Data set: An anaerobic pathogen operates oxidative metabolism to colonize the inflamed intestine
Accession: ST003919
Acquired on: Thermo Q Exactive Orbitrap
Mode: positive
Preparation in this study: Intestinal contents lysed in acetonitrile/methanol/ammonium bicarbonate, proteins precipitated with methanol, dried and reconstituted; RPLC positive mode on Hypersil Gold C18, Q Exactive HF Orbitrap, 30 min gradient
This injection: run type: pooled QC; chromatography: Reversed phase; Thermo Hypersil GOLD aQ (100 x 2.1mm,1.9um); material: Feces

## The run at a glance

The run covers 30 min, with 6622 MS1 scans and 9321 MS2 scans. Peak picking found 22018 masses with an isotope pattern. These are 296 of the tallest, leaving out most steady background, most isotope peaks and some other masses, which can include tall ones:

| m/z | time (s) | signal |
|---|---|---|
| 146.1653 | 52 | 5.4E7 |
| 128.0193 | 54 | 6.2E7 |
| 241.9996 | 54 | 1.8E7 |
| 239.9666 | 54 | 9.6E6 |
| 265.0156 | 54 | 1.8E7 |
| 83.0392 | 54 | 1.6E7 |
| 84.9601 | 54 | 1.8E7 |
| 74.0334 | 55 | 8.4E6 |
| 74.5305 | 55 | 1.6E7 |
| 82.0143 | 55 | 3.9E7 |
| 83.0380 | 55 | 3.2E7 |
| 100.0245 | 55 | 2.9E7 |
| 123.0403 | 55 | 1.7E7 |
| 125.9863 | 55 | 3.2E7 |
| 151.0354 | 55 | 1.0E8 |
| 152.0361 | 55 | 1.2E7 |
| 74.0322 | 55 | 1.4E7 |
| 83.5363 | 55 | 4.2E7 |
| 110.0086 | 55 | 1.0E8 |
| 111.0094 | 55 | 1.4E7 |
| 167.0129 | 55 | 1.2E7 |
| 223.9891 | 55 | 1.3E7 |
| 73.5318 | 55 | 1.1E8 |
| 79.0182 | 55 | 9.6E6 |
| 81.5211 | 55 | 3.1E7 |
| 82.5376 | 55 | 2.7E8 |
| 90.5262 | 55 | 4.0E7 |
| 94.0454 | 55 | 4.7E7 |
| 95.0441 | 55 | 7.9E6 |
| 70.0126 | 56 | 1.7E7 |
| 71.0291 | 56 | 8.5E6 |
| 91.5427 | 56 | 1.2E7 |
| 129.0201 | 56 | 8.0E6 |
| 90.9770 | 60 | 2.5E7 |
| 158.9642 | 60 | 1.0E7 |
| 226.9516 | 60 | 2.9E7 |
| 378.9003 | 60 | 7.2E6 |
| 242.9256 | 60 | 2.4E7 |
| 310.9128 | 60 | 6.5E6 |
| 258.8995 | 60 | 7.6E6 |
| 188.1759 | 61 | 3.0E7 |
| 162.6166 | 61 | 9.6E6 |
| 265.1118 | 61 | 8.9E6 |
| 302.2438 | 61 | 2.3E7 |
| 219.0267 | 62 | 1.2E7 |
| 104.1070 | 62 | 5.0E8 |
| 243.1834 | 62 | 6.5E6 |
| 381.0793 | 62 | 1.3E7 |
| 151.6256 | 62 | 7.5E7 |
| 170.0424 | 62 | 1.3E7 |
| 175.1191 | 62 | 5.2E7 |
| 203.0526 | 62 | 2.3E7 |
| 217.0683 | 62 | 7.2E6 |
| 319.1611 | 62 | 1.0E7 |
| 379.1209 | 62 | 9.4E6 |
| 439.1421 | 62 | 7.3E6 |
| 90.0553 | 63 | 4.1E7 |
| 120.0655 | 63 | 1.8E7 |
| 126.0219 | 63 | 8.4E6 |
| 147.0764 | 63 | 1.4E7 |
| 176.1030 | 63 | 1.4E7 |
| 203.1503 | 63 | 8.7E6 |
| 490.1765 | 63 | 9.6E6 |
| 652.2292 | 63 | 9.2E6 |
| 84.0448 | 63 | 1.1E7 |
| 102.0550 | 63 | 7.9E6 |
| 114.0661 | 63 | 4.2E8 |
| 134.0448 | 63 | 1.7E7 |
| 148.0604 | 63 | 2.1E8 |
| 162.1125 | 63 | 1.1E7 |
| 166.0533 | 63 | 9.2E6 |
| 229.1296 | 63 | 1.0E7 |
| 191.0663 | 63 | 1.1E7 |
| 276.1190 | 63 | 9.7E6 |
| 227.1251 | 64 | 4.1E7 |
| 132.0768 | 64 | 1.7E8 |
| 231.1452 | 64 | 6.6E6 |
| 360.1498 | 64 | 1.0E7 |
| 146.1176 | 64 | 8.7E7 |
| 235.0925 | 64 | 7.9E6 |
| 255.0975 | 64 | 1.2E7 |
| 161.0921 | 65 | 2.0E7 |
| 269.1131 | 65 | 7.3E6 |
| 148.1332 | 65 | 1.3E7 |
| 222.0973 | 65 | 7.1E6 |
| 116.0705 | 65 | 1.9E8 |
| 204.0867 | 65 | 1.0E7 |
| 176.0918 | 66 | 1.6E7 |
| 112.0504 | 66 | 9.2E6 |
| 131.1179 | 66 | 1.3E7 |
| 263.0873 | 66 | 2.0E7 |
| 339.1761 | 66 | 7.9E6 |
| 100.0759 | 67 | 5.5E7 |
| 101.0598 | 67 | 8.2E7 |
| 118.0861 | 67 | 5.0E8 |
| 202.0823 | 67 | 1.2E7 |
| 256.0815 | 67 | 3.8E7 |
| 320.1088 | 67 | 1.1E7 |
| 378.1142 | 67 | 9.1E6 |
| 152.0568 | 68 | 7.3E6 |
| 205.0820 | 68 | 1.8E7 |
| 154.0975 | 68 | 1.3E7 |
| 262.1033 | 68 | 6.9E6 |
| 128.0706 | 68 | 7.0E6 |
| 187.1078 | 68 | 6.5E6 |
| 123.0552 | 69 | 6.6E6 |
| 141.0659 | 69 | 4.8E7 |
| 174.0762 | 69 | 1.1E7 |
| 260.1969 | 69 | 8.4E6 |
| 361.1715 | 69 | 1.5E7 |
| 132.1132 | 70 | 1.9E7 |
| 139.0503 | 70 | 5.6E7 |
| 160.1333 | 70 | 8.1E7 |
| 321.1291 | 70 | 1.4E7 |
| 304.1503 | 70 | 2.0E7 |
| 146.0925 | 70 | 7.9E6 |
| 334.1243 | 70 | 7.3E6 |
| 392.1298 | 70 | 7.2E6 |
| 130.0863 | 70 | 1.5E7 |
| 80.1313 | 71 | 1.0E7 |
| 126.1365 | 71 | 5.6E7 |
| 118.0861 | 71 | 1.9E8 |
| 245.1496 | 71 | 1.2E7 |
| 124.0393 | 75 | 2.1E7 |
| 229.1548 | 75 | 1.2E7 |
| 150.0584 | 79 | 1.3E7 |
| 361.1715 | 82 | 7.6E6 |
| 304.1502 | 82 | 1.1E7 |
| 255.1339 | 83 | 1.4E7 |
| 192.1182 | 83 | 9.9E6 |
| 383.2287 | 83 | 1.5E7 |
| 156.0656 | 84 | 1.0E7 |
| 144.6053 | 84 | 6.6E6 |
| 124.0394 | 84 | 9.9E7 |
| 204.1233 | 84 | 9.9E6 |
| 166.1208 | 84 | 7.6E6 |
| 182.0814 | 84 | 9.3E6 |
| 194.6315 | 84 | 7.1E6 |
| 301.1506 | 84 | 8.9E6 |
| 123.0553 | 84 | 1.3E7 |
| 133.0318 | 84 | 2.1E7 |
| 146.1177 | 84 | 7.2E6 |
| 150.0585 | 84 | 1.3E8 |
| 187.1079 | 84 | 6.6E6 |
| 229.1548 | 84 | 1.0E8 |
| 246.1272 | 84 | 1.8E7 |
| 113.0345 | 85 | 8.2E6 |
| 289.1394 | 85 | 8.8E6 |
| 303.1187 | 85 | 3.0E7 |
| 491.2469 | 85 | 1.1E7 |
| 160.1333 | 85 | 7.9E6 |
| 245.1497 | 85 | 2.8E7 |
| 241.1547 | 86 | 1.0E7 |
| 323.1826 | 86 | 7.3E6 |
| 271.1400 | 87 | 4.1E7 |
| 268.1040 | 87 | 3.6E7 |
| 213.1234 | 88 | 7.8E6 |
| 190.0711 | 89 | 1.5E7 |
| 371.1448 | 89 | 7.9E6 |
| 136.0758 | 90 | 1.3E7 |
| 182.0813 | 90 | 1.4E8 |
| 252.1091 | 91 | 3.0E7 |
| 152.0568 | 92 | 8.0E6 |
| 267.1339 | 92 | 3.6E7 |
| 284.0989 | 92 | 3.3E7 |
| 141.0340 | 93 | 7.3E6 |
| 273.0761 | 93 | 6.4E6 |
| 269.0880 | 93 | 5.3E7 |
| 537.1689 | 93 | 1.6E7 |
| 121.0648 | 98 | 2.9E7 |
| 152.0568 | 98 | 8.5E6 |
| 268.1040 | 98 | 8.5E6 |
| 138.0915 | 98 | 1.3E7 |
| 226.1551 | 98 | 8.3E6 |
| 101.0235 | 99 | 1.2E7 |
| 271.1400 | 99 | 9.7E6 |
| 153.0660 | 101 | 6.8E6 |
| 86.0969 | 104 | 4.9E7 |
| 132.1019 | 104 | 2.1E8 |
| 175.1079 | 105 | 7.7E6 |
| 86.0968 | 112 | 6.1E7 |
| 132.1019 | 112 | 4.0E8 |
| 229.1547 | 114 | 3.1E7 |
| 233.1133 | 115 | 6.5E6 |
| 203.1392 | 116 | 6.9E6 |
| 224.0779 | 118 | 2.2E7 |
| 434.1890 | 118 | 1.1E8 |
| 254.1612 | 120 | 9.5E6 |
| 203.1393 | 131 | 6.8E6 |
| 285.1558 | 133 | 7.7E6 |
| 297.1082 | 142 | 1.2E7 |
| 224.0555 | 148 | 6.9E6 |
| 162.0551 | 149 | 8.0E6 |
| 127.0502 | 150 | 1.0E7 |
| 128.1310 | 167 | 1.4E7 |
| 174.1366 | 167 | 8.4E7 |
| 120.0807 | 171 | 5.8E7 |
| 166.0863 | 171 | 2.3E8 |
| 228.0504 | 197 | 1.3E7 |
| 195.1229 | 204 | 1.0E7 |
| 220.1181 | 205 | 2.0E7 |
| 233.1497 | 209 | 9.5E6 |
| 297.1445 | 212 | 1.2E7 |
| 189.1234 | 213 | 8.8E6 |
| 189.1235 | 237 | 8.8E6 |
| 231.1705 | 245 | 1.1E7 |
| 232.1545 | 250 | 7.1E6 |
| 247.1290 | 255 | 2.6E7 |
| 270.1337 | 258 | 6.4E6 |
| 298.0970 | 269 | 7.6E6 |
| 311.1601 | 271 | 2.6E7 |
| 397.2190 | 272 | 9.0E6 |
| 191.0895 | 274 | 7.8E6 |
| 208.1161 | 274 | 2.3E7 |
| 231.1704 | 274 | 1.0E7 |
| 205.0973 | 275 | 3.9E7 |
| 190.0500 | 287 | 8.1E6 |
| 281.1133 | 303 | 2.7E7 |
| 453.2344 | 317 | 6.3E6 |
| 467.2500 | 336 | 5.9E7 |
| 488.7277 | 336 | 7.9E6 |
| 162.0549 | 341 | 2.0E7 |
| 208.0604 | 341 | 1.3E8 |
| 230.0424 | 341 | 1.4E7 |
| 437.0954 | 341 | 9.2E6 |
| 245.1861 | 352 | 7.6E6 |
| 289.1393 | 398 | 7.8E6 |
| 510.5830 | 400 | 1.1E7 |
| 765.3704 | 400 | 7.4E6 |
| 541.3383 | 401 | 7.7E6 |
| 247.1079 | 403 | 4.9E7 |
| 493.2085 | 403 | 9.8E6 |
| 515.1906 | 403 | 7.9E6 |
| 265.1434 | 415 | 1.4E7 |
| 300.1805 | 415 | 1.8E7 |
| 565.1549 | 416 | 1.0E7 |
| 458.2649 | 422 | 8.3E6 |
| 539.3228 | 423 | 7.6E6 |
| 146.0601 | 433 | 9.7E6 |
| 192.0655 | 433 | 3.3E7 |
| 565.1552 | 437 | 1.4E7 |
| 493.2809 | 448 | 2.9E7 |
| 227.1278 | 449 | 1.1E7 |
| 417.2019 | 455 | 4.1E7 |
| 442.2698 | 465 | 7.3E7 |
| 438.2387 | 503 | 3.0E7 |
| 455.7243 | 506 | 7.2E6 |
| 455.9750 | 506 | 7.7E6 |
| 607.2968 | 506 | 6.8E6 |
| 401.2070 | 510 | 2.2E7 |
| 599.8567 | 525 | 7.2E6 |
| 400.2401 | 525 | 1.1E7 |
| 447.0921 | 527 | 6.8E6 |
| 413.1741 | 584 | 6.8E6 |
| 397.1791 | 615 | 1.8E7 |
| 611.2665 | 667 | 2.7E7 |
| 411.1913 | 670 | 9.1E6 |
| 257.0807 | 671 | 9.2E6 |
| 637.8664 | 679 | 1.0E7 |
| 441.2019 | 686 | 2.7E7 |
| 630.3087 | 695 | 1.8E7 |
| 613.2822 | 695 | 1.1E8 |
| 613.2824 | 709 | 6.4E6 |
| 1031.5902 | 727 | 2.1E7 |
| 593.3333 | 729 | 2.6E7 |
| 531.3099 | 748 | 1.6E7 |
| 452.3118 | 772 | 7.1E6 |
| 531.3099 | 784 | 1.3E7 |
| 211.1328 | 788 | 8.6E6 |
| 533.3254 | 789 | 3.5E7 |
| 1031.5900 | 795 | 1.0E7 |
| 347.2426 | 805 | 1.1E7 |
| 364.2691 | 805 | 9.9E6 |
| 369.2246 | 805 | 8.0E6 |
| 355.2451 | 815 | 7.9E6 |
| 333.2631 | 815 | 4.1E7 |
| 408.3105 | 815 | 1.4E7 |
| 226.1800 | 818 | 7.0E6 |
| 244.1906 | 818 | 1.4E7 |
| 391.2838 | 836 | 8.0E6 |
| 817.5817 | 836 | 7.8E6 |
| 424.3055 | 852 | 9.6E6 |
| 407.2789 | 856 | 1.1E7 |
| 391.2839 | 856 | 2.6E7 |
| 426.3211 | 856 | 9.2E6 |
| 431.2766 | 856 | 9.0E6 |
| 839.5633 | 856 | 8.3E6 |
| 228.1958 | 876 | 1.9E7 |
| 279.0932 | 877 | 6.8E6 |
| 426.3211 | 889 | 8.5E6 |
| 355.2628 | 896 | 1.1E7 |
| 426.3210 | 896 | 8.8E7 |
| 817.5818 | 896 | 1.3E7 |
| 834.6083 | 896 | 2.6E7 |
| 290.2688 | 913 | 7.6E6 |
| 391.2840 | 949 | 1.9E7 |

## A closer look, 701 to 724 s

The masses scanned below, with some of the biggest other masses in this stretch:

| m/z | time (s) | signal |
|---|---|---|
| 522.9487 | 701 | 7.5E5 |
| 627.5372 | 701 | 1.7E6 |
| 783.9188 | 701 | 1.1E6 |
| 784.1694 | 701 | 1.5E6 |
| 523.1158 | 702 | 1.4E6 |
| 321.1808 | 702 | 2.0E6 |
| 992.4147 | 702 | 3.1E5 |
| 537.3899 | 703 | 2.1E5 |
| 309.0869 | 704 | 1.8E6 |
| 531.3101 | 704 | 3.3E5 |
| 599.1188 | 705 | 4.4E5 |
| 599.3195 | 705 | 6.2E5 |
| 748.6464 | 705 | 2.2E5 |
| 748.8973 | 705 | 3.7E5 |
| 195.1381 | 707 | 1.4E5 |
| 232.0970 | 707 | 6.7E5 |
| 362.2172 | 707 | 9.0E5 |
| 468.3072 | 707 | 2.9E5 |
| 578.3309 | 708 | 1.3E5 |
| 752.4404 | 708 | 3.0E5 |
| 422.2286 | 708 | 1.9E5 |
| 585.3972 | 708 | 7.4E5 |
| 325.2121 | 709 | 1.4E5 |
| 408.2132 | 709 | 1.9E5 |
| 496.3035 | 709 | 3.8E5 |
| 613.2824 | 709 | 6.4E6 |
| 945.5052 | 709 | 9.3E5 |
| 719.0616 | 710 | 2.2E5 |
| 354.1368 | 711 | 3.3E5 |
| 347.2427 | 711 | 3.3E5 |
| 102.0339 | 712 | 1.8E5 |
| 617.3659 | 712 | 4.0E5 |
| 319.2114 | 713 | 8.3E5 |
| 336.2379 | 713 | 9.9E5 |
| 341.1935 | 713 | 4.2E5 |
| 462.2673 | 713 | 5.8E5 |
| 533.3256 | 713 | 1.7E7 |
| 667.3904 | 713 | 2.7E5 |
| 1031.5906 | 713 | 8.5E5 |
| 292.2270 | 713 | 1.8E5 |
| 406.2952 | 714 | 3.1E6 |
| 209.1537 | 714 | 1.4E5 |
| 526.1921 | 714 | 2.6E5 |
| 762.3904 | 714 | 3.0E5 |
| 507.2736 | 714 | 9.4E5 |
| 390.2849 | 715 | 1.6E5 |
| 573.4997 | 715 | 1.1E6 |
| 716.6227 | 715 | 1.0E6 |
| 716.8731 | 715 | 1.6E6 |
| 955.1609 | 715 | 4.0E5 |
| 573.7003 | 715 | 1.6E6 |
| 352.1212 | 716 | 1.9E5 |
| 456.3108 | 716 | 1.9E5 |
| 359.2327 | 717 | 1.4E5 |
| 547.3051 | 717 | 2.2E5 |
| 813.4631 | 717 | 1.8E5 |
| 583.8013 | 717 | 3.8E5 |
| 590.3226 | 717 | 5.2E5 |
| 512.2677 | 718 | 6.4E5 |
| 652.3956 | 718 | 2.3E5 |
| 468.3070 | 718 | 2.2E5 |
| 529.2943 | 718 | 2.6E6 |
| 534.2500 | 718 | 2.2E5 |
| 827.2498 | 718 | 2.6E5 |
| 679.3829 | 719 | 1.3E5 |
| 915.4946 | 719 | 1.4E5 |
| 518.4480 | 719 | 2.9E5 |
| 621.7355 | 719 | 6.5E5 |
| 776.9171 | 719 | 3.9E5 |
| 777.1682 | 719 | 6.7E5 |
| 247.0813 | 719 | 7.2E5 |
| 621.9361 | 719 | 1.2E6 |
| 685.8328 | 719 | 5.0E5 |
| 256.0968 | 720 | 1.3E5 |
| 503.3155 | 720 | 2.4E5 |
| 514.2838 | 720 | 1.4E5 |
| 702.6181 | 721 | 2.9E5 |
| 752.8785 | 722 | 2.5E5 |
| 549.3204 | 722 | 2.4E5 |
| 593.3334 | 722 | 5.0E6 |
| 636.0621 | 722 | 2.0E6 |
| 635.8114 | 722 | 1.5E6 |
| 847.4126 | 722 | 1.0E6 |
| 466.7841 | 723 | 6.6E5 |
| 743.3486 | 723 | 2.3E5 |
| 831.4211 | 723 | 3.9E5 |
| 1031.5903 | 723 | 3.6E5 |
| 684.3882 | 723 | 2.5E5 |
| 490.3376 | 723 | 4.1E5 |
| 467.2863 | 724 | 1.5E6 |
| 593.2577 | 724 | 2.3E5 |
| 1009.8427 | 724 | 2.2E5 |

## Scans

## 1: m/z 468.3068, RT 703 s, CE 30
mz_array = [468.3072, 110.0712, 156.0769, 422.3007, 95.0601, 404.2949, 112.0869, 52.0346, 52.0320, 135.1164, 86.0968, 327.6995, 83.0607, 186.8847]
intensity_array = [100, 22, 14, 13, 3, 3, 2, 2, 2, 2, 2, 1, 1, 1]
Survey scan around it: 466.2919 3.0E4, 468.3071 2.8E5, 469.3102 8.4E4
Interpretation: Likely formula C24H41N3O6 ([M+H]+, ion C24H42N3O6+). (p = 0.91).
Assigned peaks: 83.0607 = C4H7N2+ | 86.0968 = C5H12N+ | 95.0601 = C5H7N2+ | 110.0712 = C5H8N3+ | 112.0869 = C5H10N3+ | 135.1164 = C10H15+ | 156.0769 = C6H10N3O2+ | 422.3007 = C23H40N3O4+ (CH2O2 lost) | 468.3072 = C24H42N3O6+ (precursor)

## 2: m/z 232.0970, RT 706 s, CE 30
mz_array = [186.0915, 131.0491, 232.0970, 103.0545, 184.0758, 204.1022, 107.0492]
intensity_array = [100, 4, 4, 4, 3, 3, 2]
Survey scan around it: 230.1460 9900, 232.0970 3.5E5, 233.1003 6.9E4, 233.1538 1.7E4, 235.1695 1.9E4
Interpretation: Composition C13H14NO3+; not identified further. (p = 0.99).
Possible structures for C13H13NO3 [M+H]+ (probability): 8% 2-(furan-2-ylamino)-3-phenylpropanoic acid, O=C(O)C(Cc1ccccc1)Nc1ccco1 | 4% O=C(O)C(Cc1ccccc1)N1CC=CC1=O (in silico) | 88% not listed
Assigned peaks: 186.0915 = C12H12NO+ (CH2O2 lost) | 232.0970 = C13H14NO3+ (precursor)

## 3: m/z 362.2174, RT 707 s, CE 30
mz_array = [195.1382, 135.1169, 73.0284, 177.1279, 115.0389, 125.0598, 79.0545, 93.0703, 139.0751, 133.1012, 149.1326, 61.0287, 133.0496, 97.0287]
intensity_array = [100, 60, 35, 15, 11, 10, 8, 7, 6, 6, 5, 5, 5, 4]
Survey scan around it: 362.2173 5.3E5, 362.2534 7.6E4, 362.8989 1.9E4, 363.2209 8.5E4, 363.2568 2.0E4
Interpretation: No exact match. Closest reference: 2-[2-[(Z)-pent-2-enyl]-3-[3,4,5-trihydroxy-6-(hydroxymethyl)oxan-2-yl]oxycyclopentyl]acetic acid, CCC=CCC1C(CC(=O)O)CCC1OC1OC(CO)C(O)C(O)C1O ([M+NH4]+ 392.2279), shifted by -30.0106 (-CH2O). 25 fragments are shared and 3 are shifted. So [M+NH4]+ of C17H28O7. The scaffold is a hypothesis.
Assigned peaks: 61.0287 = C2H5O2+ | 79.0545 = C6H7+ | 93.0703 = C7H9+ | 97.0287 = C5H5O2+ | 115.0389 = C5H7O3+ | 125.0598 = C7H9O2+ | 133.1012 = C10H13+ | 135.1169 = C10H15+ | 139.0751 = C8H11O2+ | 149.1326 = C11H17+ | 177.1279 = C12H17O+ | 195.1382 = C12H19O2+ (C5H13NO5 lost)

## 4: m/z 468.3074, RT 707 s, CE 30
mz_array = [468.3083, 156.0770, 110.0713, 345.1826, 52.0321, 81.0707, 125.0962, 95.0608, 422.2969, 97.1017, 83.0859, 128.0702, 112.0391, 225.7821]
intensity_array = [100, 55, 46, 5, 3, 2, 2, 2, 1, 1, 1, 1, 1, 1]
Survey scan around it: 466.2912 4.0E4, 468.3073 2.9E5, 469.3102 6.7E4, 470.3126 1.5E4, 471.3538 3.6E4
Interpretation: Likely formula C24H41N3O6 ([M+H]+, ion C24H42N3O6+). (p = 0.96).
Assigned peaks: 110.0713 = C5H8N3+ | 156.0770 = C6H10N3O2+ | 468.3083 = C24H42N3O6+ (precursor)

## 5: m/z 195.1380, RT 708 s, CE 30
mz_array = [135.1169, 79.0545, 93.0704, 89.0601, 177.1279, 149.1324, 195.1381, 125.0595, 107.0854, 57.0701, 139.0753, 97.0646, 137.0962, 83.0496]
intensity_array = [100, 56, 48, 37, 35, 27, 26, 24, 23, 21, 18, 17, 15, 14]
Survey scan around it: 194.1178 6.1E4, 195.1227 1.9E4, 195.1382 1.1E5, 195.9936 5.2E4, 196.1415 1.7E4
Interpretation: Appears at about the same time as scan 3, whose fragments include this mass, so it may be a piece formed before the scan. From this scan alone: Composition C12H19O2+; not identified further. (p = 1.00).
Assigned peaks: 57.0701 = C4H9+ (C8H10O2 lost) | 79.0545 = C6H7+ (C6H12O2 lost) | 83.0496 = C5H7O+ (C7H12O lost) | 93.0704 = C7H9+ (C5H10O2 lost) | 97.0646 = C6H9O+ (C6H10O lost) | 107.0854 = C8H11+ (C4H8O2 lost) | 125.0595 = C7H9O2+ (C5H10 lost) | 135.1169 = C10H15+ (C2H4O2 lost) | 137.0962 = C9H13O+ (C3H6O lost) | 139.0753 = C8H11O2+ (C4H8 lost) | 149.1324 = C11H17+ (CH2O2 lost) | 177.1279 = C12H17O+ (H2O lost) | 195.1381 = C12H19O2+ (precursor)

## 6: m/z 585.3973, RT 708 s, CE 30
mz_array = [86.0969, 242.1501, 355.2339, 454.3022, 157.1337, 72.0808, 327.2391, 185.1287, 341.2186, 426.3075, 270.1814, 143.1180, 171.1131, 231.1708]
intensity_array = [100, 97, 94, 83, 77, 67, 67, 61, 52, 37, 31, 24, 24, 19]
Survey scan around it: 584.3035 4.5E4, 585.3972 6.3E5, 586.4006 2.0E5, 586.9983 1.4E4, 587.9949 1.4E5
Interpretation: Likely formula C28H52N6O7 ([M+H]+, ion C28H53N6O7+). (p = 0.99).
Assigned peaks: 72.0808 = C4H10N+ | 86.0969 = C5H12N+ | 143.1180 = C7H15N2O+ | 157.1337 = C8H17N2O+ | 171.1131 = C8H15N2O2+ | 185.1287 = C9H17N2O2+ | 231.1708 = C11H23N2O3+ | 242.1501 = C11H20N3O3+ | 270.1814 = C13H24N3O3+ | 327.2391 = C16H31N4O3+ | 341.2186 = C16H29N4O4+ | 355.2339 = C17H31N4O4+ | 426.3075 = C21H40N5O4+ (C7H13NO3 lost) | 454.3022 = C22H40N5O5+ (C6H13NO2 lost)

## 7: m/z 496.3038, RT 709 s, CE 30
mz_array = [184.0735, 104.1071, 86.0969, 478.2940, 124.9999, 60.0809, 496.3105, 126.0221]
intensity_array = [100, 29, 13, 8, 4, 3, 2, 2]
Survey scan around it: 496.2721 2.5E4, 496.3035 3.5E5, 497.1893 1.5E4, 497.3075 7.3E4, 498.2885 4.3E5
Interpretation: [M+H]+ of PC 15:0, C23H46NO8P. (p = 0.95).
Assigned peaks: 86.0969 = C5H12N+ | 104.1071 = C5H14NO+ | 184.0735 = C5H15NO4P+ | 478.2940 = C23H45NO7P+ (H2O lost)

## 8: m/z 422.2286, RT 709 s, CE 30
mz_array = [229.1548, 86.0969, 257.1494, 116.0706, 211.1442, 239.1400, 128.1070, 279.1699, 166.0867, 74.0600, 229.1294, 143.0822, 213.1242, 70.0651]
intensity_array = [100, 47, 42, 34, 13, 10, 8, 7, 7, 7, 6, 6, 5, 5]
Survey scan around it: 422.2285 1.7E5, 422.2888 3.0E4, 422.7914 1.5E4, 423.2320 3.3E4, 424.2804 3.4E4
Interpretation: Likely formula C21H31N3O6 ([M+H]+, ion C21H32N3O6+). (p = 0.94).
Assigned peaks: 70.0651 = C4H8N+ | 74.0600 = C3H8NO+ | 86.0969 = C5H12N+ | 116.0706 = C5H10NO2+ | 128.1070 = C7H14NO+ | 143.0822 = C6H11N2O2+ | 166.0867 = C9H12NO2+ | 211.1442 = C11H19N2O2+ | 213.1242 = C10H17N2O3+ | 229.1548 = C11H21N2O3+ (C10H11NO3 lost) | 239.1400 = C12H19N2O3+ (C9H13NO3 lost) | 257.1494 = C12H21N2O4+ (C9H11NO2 lost) | 279.1699 = C15H23N2O3+ (C6H9NO3 lost)

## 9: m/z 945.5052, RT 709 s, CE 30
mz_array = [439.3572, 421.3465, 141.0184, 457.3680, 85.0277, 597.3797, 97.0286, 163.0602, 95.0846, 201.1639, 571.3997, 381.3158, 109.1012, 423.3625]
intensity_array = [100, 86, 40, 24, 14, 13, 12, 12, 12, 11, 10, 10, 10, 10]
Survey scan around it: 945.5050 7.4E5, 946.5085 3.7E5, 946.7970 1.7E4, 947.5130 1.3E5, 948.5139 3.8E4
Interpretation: Likely formula C47H76O19 ([M+H]+, ion C47H77O19+). (p = 0.99).
Possible structures for C47H76O19 [M+H]+ (probability): 25% Kudzusaponin SA2, CC1(C)CC2C3=CCC4C5(C)CCC(OC6OC(C(=O)O)C(O)C(O)C6OC6OC(CO)C(O)C(O)C6O)C(C)(CO)C5CCC4(C)C3(C)CCC2(C)C(OC2OCC(O)C(O)C2O)C1O | 4% CC1(C)CC2C3=CCC4C5(C)CCC(OC6OC(C(=O)O)C(O)C(O)C6O)C(C)(CO)C5CCC4(C)C3(C)CCC2(C)C(OC2OCC(O)C(OC3OC(CO)C(O)C(O)C3O)C2O)C1O | 71% not listed
Assigned peaks: 85.0277 = C4H5O2+ | 95.0846 = C7H11+ | 97.0286 = C5H5O2+ | 109.1012 = C8H13+ | 141.0184 = C6H5O4+ | 163.0602 = C6H11O5+ | 201.1639 = C15H21+ | 381.3158 = C27H41O+ | 421.3465 = C30H45O+ | 423.3625 = C30H47O+ | 439.3572 = C30H47O2+ | 457.3680 = C30H49O3+ | 571.3997 = C35H55O6+ | 597.3797 = C36H53O7+

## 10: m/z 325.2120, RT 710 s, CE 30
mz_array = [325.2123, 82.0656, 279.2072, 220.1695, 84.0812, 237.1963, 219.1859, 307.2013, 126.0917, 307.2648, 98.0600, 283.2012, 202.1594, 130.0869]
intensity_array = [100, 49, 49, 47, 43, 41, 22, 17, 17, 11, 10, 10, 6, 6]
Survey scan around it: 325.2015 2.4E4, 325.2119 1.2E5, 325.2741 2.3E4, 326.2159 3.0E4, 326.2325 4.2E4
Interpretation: Composition C17H29N2O4+; not identified further. (p = 0.99).
Assigned peaks: 82.0656 = C5H8N+ | 84.0812 = C5H10N+ | 98.0600 = C5H8NO+ | 126.0917 = C7H12NO+ (C10H17NO3 lost) | 130.0869 = C6H12NO2+ (C11H17NO2 lost) | 202.1594 = C14H20N+ (C3H9NO4 lost) | 219.1859 = C14H23N2+ (C3H6O4 lost) | 220.1695 = C14H22NO+ (C3H7NO3 lost) | 237.1963 = C14H25N2O+ (C3H4O3 lost) | 279.2072 = C16H27N2O2+ (CH2O2 lost) | 283.2012 = C15H27N2O3+ (C2H2O lost) | 307.2013 = C17H27N2O3+ (H2O lost) | 325.2123 = C17H29N2O4+ (precursor)

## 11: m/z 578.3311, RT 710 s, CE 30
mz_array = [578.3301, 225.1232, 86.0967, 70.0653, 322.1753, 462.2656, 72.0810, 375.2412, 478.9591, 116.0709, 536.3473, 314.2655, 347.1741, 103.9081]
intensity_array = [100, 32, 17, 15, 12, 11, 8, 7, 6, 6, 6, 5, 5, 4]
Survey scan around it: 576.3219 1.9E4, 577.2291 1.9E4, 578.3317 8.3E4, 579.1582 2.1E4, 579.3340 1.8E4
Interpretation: Small ions: 116.0709 C5H10NO2+, 86.0967 C5H12N+, 72.0810 C4H10N+, 70.0653 C4H8N+. Commonly read as 86.0967 (leucine or isoleucine immonium), 70.0653 (proline immonium), though other structures fit.

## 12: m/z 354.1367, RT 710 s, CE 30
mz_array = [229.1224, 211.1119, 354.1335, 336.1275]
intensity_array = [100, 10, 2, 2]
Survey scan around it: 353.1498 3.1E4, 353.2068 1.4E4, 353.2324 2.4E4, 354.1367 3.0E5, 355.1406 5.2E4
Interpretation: Best ion formula, uncertain: C17H24NO5S+. (p = 0.78).
Assigned peaks: 211.1119 = C15H15O+ | 229.1224 = C15H17O2+ (C2H7NO3S lost) | 354.1335 = C17H24NO5S+ (precursor)

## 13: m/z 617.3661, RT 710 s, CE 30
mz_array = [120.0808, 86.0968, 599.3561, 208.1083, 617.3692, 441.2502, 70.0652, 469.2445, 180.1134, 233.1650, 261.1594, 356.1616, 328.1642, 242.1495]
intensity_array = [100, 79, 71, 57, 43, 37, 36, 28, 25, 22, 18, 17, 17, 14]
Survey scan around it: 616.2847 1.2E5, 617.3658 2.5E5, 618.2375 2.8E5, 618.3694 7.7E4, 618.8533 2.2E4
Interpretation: Likely formula C31H48N6O7 ([M+H]+, ion C31H49N6O7+). (p = 0.83).
Assigned peaks: 70.0652 = C4H8N+ | 86.0968 = C5H12N+ | 120.0808 = C8H10N+ | 180.1134 = C9H14N3O+ | 208.1083 = C10H14N3O2+ | 233.1650 = C14H21N2O+ | 242.1495 = C11H20N3O3+ | 261.1594 = C15H21N2O2+ | 356.1616 = C19H22N3O4+ | 441.2502 = C24H33N4O4+ (C7H16N2O3 lost) | 469.2445 = C25H33N4O5+ (C6H16N2O2 lost) | 599.3561 = C31H47N6O6+ (H2O lost) | 617.3692 = C31H49N6O7+ (precursor)

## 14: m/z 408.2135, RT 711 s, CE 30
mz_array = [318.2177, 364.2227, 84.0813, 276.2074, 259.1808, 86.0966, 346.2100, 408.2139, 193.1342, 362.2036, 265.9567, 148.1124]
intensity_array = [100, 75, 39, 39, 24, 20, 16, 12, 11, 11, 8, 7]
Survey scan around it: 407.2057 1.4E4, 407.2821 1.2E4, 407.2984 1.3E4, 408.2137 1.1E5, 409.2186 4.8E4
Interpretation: Likely formula C20H29N3O6 ([M+H]+, ion C20H30N3O6+). (p = 0.84).
Assigned peaks: 84.0813 = C5H10N+ | 86.0966 = C5H12N+ | 148.1124 = C10H14N+ | 193.1342 = C11H17N2O+ | 259.1808 = C16H23N2O+ (C4H7NO5 lost) | 276.2074 = C16H26N3O+ (C4H4O5 lost) | 318.2177 = C18H28N3O2+ (C2H2O4 lost) | 364.2227 = C19H30N3O4+ (CO2 lost) | 408.2139 = C20H30N3O6+ (precursor)

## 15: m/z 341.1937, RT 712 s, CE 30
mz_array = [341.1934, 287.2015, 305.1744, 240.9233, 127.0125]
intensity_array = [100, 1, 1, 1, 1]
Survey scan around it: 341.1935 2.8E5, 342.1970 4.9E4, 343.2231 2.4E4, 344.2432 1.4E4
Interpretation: Composition C16H30NaO6+; not identified further. Another ion of the same compound would help confirm this.

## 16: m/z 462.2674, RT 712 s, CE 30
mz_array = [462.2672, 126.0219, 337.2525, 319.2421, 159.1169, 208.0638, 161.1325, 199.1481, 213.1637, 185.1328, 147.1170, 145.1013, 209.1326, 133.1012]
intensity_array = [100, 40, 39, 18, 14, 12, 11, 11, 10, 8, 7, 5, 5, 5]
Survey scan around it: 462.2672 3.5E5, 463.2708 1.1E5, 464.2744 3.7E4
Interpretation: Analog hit: taurohyocholic acid | CC(CCC(=O)NCCS(=O)(=O)O)C1CCC2C3C(O)C(O)C4CC(O)CCC4(C)C3CCC12C | [M+H-2H2O]+ | delta -18.0106 | -H2O. (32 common, 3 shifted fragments) Ion formula C26H40NO4S+. The formula is firmer than the structure.
Assigned peaks: 126.0219 = C2H8NO3S+ | 133.1012 = C10H13+ | 145.1013 = C11H13+ | 147.1170 = C11H15+ | 159.1169 = C12H15+ | 161.1325 = C12H17+ | 185.1328 = C14H17+ | 199.1481 = C15H19+ | 208.0638 = C7H14NO4S+ | 209.1326 = C16H17+ | 213.1637 = C16H21+ | 319.2421 = C24H31+ | 337.2525 = C24H33O+ (C2H7NO3S lost) | 462.2672 = C26H40NO4S+ (precursor)

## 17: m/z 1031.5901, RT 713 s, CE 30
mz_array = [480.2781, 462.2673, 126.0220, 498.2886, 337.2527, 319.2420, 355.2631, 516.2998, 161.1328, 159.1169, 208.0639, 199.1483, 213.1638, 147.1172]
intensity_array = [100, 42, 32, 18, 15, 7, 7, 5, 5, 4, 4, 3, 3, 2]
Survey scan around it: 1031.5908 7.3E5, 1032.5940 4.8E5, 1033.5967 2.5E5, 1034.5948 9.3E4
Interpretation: Composition C52H91N2O14S2+; not identified further. (p = 1.00). Likely class: Steroids and steroid derivatives.
Assigned peaks: 126.0220 = C2H8NO3S+ | 159.1169 = C12H15+ | 161.1328 = C12H17+ | 355.2631 = C24H35O2+ | 462.2673 = C26H40NO4S+ | 480.2781 = C26H42NO5S+ | 498.2886 = C26H44NO6S+ | 516.2998 = C26H46NO7S+

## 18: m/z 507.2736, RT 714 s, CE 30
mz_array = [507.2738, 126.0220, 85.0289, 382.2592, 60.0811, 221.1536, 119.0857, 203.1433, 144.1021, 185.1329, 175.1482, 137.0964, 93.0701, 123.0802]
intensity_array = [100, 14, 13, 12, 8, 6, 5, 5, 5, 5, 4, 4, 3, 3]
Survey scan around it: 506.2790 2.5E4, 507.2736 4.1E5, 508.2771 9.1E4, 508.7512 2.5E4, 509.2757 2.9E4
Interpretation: Likely formula C23H42N2O8S ([M+H]+, ion C23H43N2O8S+). (p = 0.77).
Possible structures for C23H42N2O8S [M+H]+ (probability): 11% C[N+](C)(C)CC(CC(=O)[O-])OC(=O)CCCCCCCC=CCCCC(=O)NCCS(=O)(=O)O (in silico) | 89% not listed
Assigned peaks: 60.0811 = C3H10N+ | 85.0289 = C4H5O2+ | 93.0701 = C7H9+ | 119.0857 = C9H11+ | 123.0802 = C8H11O+ | 126.0220 = C2H8NO3S+ | 137.0964 = C9H13O+ | 144.1021 = C7H14NO2+ | 175.1482 = C13H19+ | 185.1329 = C14H17+ | 203.1433 = C14H19O+ | 221.1536 = C14H21O2+ | 382.2592 = C21H36NO5+ (C2H7NO3S lost) | 507.2738 = C23H43N2O8S+ (precursor)

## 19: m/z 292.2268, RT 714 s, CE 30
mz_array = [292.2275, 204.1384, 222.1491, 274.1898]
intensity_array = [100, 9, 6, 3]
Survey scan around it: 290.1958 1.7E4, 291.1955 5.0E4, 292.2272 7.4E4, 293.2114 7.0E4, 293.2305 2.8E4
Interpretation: Likely formula C18H29NO2 ([M+H]+, ion C18H30NO2+). (p = 0.71).
Assigned peaks: 204.1384 = C13H18NO+ (C5H12O lost) | 222.1491 = C13H20NO2+ (C5H10 lost) | 292.2275 = C18H30NO2+ (precursor)

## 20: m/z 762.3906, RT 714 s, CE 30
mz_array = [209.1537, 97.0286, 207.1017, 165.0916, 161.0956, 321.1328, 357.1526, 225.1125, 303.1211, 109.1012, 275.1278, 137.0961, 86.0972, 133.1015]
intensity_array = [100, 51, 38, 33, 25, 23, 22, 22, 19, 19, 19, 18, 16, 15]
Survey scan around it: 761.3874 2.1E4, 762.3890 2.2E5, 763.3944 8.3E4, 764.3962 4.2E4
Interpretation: Best ion formula, uncertain: C36H60NO16+. (p = 0.78).
Assigned peaks: 97.0286 = C5H5O2+ | 109.1012 = C8H13+ | 133.1015 = C10H13+ | 137.0961 = C9H13O+ | 161.0956 = C11H13O+ | 165.0916 = C10H13O2+ | 207.1017 = C12H15O3+ | 209.1537 = C13H21O2+ | 225.1125 = C12H17O4+ | 275.1278 = C16H19O4+ | 321.1328 = C17H21O6+ | 357.1526 = C27H19N+•

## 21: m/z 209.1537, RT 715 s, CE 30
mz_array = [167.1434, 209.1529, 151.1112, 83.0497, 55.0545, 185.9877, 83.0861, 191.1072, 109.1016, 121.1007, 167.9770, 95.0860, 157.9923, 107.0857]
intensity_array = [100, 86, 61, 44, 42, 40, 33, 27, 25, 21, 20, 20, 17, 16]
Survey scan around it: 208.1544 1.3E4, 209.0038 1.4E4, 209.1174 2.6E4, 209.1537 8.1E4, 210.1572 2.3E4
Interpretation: Comes out with scan 20, whose fragments include this mass, so it may be a piece formed before the scan. From this scan alone: Composition C13H21O2+; not identified further. (p = 0.97).
Assigned peaks: 55.0545 = C4H7+ (C9H14O2 lost) | 83.0497 = C5H7O+ (C8H14O lost) | 83.0861 = C6H11+ (C7H10O2 lost) | 95.0860 = C7H11+ (C6H10O2 lost) | 107.0857 = C8H11+ (C5H10O2 lost) | 109.1016 = C8H13+ (C5H8O2 lost) | 121.1007 = C9H13+ (C4H8O2 lost) | 151.1112 = C10H15O+ (C3H6O lost) | 167.1434 = C11H19O+ (C2H2O lost) | 209.1529 = C13H21O2+ (precursor)

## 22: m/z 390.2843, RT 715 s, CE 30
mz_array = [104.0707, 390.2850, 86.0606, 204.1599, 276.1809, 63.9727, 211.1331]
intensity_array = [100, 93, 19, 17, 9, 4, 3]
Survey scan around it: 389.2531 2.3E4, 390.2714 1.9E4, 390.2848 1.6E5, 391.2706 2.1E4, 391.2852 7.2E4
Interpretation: Candidate ion formulas, none certain: C20H40NO6+, score 0.71. If C20H40NO6+: fragment formulas: 276.1809 C13H26NO5+, 204.1599 C10H22NO3+.

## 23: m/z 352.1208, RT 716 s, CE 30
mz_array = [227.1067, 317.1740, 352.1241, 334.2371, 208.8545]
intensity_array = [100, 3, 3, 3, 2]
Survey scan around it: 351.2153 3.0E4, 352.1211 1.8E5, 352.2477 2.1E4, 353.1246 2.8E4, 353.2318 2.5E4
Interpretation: Candidate ion formulas, none certain: C17H22NO5S+, score 0.40.

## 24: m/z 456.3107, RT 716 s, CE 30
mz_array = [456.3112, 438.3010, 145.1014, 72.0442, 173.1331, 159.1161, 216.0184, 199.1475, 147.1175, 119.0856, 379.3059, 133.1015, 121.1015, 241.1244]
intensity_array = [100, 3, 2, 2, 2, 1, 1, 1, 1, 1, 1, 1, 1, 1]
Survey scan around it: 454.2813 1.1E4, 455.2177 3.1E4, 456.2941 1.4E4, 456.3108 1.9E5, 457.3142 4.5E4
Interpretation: Best ion formula, uncertain: C28H42NO4+. (p = 0.84).
Possible structures for C28H41NO4 [M+H]+ (probability): 24% CC(=O)NC(C)CCC(=O)C(C)=C1C(=O)CC2C3CC=C4CC(O)CCC4(C)C3CCC12C | 4% CCCC=CCC1CC(C)(O)CC=C(C)C=CC=CC(O)C(O)C=C(C)C=CC=CC(=O)N1 | 4% CCCC=CCC1CC=CC=C(C)C=CC(OC)CC(O)C(O)C=C(C)C=CC=CC(=O)N1 | 68% not listed
Assigned peaks: 72.0442 = C3H6NO+ | 119.0856 = C9H11+ | 121.1015 = C9H13+ | 133.1015 = C10H13+ | 145.1014 = C11H13+ | 147.1175 = C11H15+ | 159.1161 = C12H15+ | 173.1331 = C13H17+ | 199.1475 = C15H19+ | 438.3010 = C28H40NO3+ (H2O lost) | 456.3112 = C28H42NO4+ (precursor)

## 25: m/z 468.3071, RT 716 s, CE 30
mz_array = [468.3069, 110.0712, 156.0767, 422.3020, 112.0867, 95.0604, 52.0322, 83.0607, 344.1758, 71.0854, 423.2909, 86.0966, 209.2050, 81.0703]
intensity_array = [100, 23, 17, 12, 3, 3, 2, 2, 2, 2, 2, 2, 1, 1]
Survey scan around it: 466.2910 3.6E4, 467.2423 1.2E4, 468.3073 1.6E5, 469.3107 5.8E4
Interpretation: Likely formula C24H41N3O6 ([M+H]+, ion C24H42N3O6+). (p = 0.91).
Assigned peaks: 71.0854 = C5H11+ | 81.0703 = C6H9+ | 83.0607 = C4H7N2+ | 86.0966 = C5H12N+ | 95.0604 = C5H7N2+ | 110.0712 = C5H8N3+ | 112.0867 = C5H10N3+ | 156.0767 = C6H10N3O2+ | 422.3020 = C23H40N3O4+ (CH2O2 lost) | 468.3069 = C24H42N3O6+ (precursor)

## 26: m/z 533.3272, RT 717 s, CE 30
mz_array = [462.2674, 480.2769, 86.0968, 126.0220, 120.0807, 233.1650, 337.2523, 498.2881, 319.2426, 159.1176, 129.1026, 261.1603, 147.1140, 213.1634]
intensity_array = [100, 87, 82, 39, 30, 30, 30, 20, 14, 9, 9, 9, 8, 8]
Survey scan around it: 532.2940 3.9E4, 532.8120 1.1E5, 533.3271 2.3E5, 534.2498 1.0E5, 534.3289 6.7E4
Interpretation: Tentatively taurohyocholic acid, CC(CCC(=O)NCCS(=O)(=O)O)C1CCC2C3C(O)C(O)C4CC(O)CCC4(C)C3CCC12C or a related isomer (C26H45NO7S, [M+NH4]+). (p = 0.64).
Possible structures for C26H45NO7S [M+NH4]+ (probability): 9% taurohyocholic acid, CC(CCC(=O)NCCS(=O)(=O)O)C1CCC2C3C(O)C(O)C4CC(O)CCC4(C)C3CCC12C | 9% CC(CCC(=O)NCCS(=O)(=O)O)C1CCC2C3(O)CCC4CC(O)CCC4(C)C3CC(O)C12C | 82% not listed
Assigned peaks: 86.0968 = C5H12N+ | 120.0807 = C8H10N+ | 126.0220 = C2H8NO3S+ | 129.1026 = C6H13N2O+ | 159.1176 = C12H15+ | 213.1634 = C16H21+ | 233.1650 = C14H21N2O+ | 261.1603 = C15H21N2O2+ | 462.2674 = C26H40NO4S+ | 480.2769 = C26H42NO5S+ (2 H2O + NH3 lost) | 498.2881 = C26H44NO6S+ (H2O + NH3 lost)

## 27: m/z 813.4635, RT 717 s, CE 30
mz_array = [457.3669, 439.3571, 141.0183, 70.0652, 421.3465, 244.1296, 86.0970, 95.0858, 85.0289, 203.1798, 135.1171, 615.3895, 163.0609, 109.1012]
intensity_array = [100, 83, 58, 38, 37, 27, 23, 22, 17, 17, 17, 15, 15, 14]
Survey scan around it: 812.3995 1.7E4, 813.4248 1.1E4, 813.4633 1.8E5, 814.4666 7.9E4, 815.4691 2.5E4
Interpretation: Small ions: 141.0183 C6H5O4+, 135.1171 C10H15+, 109.1012 C8H13+, 95.0858 C7H11+, 86.0970 C5H12N+, 85.0289 C4H5O2+, 70.0652 C4H8N+. Commonly read as 86.0970 (leucine or isoleucine immonium), 70.0652 (proline immonium), though other structures fit.

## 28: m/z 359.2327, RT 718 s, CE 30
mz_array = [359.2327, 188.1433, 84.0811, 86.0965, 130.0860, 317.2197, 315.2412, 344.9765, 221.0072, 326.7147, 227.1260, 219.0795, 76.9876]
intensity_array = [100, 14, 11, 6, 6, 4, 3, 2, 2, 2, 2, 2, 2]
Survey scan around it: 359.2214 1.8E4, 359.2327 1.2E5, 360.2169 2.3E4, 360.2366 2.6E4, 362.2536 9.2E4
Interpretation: Candidate ion formulas, none certain: C21H31N2O3+, score 0.63. If right, neutral C21H30N2O3, [M+H]+. If C21H31N2O3+: assigned ions: 188.1433 C13H18N+, 130.0860 C6H12NO2+, 86.0965 C5H12N+, 84.0811 C5H10N+.

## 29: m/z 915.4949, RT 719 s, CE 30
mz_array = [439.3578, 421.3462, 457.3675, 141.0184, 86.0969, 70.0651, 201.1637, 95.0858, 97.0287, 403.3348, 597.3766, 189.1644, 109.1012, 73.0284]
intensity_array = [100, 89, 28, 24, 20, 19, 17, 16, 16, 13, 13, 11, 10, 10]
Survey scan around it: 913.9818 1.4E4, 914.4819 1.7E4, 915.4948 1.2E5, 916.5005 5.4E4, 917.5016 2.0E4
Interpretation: Small ions: 141.0184 C6H5O4+, 109.1012 C8H13+, 97.0287 C5H5O2+, 95.0858 C7H11+, 86.0969 C5H12N+, 73.0284 C3H5O2+, 70.0651 C4H8N+. Commonly read as 86.0969 (leucine or isoleucine immonium), 70.0651 (proline immonium), though other structures fit.

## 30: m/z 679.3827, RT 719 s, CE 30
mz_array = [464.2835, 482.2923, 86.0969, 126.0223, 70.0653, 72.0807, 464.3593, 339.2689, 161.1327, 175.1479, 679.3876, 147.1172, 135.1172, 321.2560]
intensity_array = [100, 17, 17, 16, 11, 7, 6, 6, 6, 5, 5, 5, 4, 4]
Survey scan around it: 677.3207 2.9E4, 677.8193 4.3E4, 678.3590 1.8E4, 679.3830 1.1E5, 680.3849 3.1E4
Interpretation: Likely formula C32H55NO11S ([M+NH4]+, ion C32H59N2O11S+).

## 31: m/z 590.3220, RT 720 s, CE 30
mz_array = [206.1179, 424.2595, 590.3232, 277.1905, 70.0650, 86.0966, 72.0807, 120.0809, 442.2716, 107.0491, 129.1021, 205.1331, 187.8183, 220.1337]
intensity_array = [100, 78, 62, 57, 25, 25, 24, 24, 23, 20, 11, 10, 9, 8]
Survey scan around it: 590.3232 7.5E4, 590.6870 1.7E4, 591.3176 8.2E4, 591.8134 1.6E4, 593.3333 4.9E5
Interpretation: Small ions: 129.1021 C6H13N2O+, 120.0809 C8H10N+, 107.0491 C7H7O+, 86.0966 C5H12N+, 72.0807 C4H10N+, 70.0650 C4H8N+. Commonly read as 120.0809 (phenylalanine immonium), 86.0966 (leucine or isoleucine immonium), 70.0650 (proline immonium), though other structures fit.

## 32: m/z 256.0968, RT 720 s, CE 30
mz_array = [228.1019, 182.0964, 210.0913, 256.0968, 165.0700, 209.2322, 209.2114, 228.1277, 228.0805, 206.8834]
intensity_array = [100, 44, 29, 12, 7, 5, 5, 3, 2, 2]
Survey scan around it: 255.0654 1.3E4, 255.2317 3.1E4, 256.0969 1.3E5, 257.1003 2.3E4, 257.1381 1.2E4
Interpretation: Likely formula C15H13NO3 ([M+H]+, ion C15H14NO3+). (p = 0.79).
Possible structures for C15H13NO3 [M+H]+ (probability): 31% O=Cc1ccc2n1C(Cc1ccccc1)C(=O)OC2 | 69% not listed
Assigned peaks: 165.0700 = C13H9+ (C2H5NO3 lost) | 182.0964 = C13H12N+ (C2H2O3 lost) | 210.0913 = C14H12NO+ (CH2O2 lost) | 228.1019 = C14H14NO2+ (CO lost) | 256.0968 = C15H14NO3+ (precursor)

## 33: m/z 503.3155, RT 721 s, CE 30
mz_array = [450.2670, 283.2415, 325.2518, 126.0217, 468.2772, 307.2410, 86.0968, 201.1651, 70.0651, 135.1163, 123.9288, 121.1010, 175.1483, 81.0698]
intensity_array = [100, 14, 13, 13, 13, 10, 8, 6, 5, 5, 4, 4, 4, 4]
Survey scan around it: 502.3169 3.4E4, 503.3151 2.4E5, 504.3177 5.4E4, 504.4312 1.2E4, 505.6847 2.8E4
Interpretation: CC(CC(=O)NCCS(=O)(=O)O)C1CCC2C3C(O)CC4CC(O)CCC4(C)C3CCC12C or a close isomer (C25H43NO6S, [M+NH4]+). (p = 0.92).
Possible structures for C25H43NO6S [M+NH4]+ (probability): 42% CC(CC(=O)NCCS(=O)(=O)O)C1CCC2C3C(O)CC4CC(O)CCC4(C)C3CCC12C | 12% CC(CC(=O)NCCS(=O)(=O)O)C1CCC2C1C(C)CC1C2C(O)CC2CC(O)CCC21C | 6% CC12CCC(O)CC1CCC1C2CC(O)C2(C)C(CCCC(=O)NCCS(=O)(=O)O)CCC12 | 40% not listed
Assigned peaks: 70.0651 = C4H8N+ | 81.0698 = C6H9+ | 86.0968 = C5H12N+ | 121.1010 = C9H13+ | 126.0217 = C2H8NO3S+ | 135.1163 = C10H15+ | 175.1483 = C13H19+ | 307.2410 = C15H35N2O2S+ (C10H12O4 lost) | 325.2518 = C23H33O+ | 450.2670 = C25H40NO4S+ (2 H2O + NH3 lost) | 468.2772 = C25H42NO5S+ (H2O + NH3 lost)

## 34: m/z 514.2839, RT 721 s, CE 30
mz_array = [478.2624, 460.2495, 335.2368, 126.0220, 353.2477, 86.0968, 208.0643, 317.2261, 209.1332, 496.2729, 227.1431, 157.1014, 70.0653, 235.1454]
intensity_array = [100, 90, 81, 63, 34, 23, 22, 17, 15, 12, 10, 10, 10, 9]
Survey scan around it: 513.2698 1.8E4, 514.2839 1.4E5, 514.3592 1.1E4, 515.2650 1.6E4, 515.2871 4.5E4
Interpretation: Composition C26H44NO7S+; not identified further. (p = 1.00).
Assigned peaks: 70.0653 = C4H8N+ | 86.0968 = C5H12N+ | 126.0220 = C2H8NO3S+ | 157.1014 = C12H13+ | 208.0643 = C7H14NO4S+ | 209.1332 = C16H17+ | 227.1431 = C16H19O+ | 317.2261 = C24H29+ | 335.2368 = C24H31O+ | 353.2477 = C24H33O2+ | 460.2495 = C23H40O7S+• | 478.2624 = C26H40NO5S+ (2 H2O lost) | 496.2729 = C26H42NO6S+ (H2O lost)

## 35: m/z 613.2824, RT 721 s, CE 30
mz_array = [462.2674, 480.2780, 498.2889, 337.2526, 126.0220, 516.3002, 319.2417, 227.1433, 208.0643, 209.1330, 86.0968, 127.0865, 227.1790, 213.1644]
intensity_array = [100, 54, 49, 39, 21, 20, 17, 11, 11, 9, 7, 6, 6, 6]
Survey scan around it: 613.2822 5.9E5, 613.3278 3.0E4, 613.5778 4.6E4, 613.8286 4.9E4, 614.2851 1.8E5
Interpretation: Composition C26H49N2O10S2+; not identified further.

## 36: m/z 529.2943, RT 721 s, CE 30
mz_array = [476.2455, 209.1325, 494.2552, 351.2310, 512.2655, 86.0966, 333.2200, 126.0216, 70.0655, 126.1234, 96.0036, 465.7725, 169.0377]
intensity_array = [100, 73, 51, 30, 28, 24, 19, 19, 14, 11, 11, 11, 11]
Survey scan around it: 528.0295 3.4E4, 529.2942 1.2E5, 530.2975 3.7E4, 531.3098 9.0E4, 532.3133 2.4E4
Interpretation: Likely formula C26H41NO7S ([M+NH4]+, ion C26H45N2O7S+). (p = 0.93).
Possible structures for C26H41NO7S [M+NH4]+ (probability): 13% CC(CCC(=O)NCCS(=O)(=O)O)C1CCC2C3C(=O)CC4CC(=O)CCC4(C)C3CC(O)C12C (in silico) | 87% not listed
Assigned peaks: 70.0655 = C4H8N+ | 86.0966 = C5H12N+ | 96.0036 = C5H4S+• | 126.0216 = C2H8NO3S+ | 169.0377 = C7H7NO4+• | 333.2200 = C16H33N2O3S+ (C10H12O4 lost) | 476.2455 = C26H38NO5S+ (2 H2O + NH3 lost)

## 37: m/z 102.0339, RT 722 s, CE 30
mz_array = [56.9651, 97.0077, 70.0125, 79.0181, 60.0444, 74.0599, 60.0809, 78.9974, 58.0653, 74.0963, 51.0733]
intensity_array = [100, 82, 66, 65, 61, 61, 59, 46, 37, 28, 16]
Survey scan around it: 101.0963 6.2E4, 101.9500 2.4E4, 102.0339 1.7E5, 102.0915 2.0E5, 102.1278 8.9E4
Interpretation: No confident match or formula. The spectrum may be mixed.

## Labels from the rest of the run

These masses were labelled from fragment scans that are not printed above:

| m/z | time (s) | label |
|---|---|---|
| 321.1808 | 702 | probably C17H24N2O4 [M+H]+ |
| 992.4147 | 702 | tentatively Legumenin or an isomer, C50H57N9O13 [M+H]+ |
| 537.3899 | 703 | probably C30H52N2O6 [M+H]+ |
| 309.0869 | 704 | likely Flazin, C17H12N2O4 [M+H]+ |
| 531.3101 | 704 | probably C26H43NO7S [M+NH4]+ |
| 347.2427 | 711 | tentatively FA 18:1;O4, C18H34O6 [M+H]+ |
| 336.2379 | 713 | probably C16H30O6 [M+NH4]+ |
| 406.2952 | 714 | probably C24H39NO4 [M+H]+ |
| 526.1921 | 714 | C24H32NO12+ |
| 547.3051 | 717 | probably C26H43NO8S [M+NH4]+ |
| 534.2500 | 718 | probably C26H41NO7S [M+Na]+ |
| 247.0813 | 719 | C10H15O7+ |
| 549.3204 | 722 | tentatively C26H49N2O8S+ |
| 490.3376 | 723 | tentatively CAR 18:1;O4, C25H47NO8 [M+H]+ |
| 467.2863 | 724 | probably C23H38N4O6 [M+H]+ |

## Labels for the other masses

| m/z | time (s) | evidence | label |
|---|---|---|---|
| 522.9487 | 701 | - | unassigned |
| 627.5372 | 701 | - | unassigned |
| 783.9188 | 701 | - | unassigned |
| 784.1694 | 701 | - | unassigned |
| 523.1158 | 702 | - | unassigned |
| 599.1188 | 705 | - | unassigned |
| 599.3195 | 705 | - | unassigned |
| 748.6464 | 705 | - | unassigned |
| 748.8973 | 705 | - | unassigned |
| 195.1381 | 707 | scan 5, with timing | C12H19O2+, probably an in-source fragment of the molecule that gives 362.2172 (C17H28O7) |
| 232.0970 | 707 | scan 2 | C13H14NO3+ |
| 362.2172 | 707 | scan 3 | probably C17H28O7 [M+NH4]+ |
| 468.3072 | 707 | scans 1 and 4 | probably C24H41N3O6 [M+H]+ |
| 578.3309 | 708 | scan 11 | unassigned |
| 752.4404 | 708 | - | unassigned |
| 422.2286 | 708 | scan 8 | probably C21H31N3O6 [M+H]+ |
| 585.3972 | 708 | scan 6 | probably C28H52N6O7 [M+H]+ |
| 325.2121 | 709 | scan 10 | C17H29N2O4+ |
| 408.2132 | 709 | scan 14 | probably C20H29N3O6 [M+H]+ |
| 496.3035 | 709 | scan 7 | PC 15:0, C23H46NO8P [M+H]+ |
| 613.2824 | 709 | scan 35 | probably C26H49N2O10S2+ |
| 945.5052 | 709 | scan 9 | probably C47H76O19 [M+H]+ |
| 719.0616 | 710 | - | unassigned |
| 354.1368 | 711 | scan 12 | tentatively C17H24NO5S+ |
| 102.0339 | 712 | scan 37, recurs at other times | unassigned (perhaps background, or a peak's tail) |
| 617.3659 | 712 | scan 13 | probably C31H48N6O7 [M+H]+ |
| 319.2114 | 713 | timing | probably [M+H]+ of the molecule that gives 336.2379 (C16H30O6) |
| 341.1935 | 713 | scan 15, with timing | probably [M+Na]+ of the molecule that gives 336.2379 (C16H30O6) |
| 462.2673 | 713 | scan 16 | C26H40NO4S+ |
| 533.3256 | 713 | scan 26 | tentatively taurohyocholic acid or an isomer, C26H45NO7S [M+NH4]+ |
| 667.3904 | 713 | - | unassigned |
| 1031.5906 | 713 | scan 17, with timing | probably [2M+H]+ of the molecule that gives 533.3256 (tentatively taurohyocholic acid or an isomer) |
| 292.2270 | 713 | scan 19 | probably C18H29NO2 [M+H]+ |
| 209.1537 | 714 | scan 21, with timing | C13H21O2+, probably an in-source fragment of the molecule that gives 762.3904 (tentatively C36H60NO16+) |
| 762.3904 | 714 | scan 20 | tentatively C36H60NO16+ |
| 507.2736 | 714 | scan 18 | probably C23H42N2O8S [M+H]+ |
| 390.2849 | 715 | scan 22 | unassigned |
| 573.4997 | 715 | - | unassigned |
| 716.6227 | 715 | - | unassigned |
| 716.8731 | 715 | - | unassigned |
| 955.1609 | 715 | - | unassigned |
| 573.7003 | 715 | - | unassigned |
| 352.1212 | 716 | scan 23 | unassigned |
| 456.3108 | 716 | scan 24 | tentatively C28H42NO4+ |
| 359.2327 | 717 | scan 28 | unassigned |
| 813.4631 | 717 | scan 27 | unassigned |
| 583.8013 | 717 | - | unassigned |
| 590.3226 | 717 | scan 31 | unassigned |
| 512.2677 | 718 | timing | probably [M+H-H2O]+ of the molecule that gives 547.3051 (C26H43NO8S) |
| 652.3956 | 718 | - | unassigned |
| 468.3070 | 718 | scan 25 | probably C24H41N3O6 [M+H]+ |
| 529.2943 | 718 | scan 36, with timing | probably [M+NH4]+ of the molecule that gives 534.2500 (C26H41NO7S) |
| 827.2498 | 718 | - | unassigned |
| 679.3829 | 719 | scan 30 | probably C32H55NO11S [M+NH4]+ |
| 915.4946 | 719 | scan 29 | unassigned |
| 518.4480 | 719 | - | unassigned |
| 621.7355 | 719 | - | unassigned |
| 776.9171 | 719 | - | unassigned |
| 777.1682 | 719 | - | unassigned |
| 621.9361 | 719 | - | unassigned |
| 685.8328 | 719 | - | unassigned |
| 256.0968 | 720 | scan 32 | probably C15H13NO3 [M+H]+ |
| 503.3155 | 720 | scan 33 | CC(CC(=O)NCCS(=O)(=O)O)C1CCC2C3C(O)CC4CC(O)CCC4(C)C3CCC12C or an isomer, C25H43NO6S [M+NH4]+ |
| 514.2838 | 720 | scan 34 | C26H44NO7S+ |
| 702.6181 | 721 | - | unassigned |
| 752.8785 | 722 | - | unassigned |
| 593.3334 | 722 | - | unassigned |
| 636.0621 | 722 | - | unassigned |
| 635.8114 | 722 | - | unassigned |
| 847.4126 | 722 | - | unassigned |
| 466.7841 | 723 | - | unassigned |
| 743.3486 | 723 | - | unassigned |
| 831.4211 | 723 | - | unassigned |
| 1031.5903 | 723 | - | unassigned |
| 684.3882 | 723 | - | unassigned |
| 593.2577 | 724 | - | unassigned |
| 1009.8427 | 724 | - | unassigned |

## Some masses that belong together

- At 707 s, 2 masses probably come from one molecule, C17H28O7: 362.2172 [M+NH4]+ and 195.1381 fragment.
- At 713 s, 2 masses probably come from one molecule, tentatively taurohyocholic acid or an isomer (C26H45NO7S): 533.3256 [M+NH4]+ and 1031.5906 [2M+H]+.
- At 713 s, 3 masses probably come from one molecule, C16H30O6: 336.2379 [M+NH4]+, 319.2114 [M+H]+ and 341.1935 [M+Na]+.
- At 717 s, 2 masses probably come from one molecule, C26H43NO8S: 547.3051 [M+NH4]+ and 512.2677 [M+H-H2O]+.
- At 718 s, 2 masses probably come from one molecule, C26H41NO7S: 534.2500 [M+Na]+ and 529.2943 [M+NH4]+.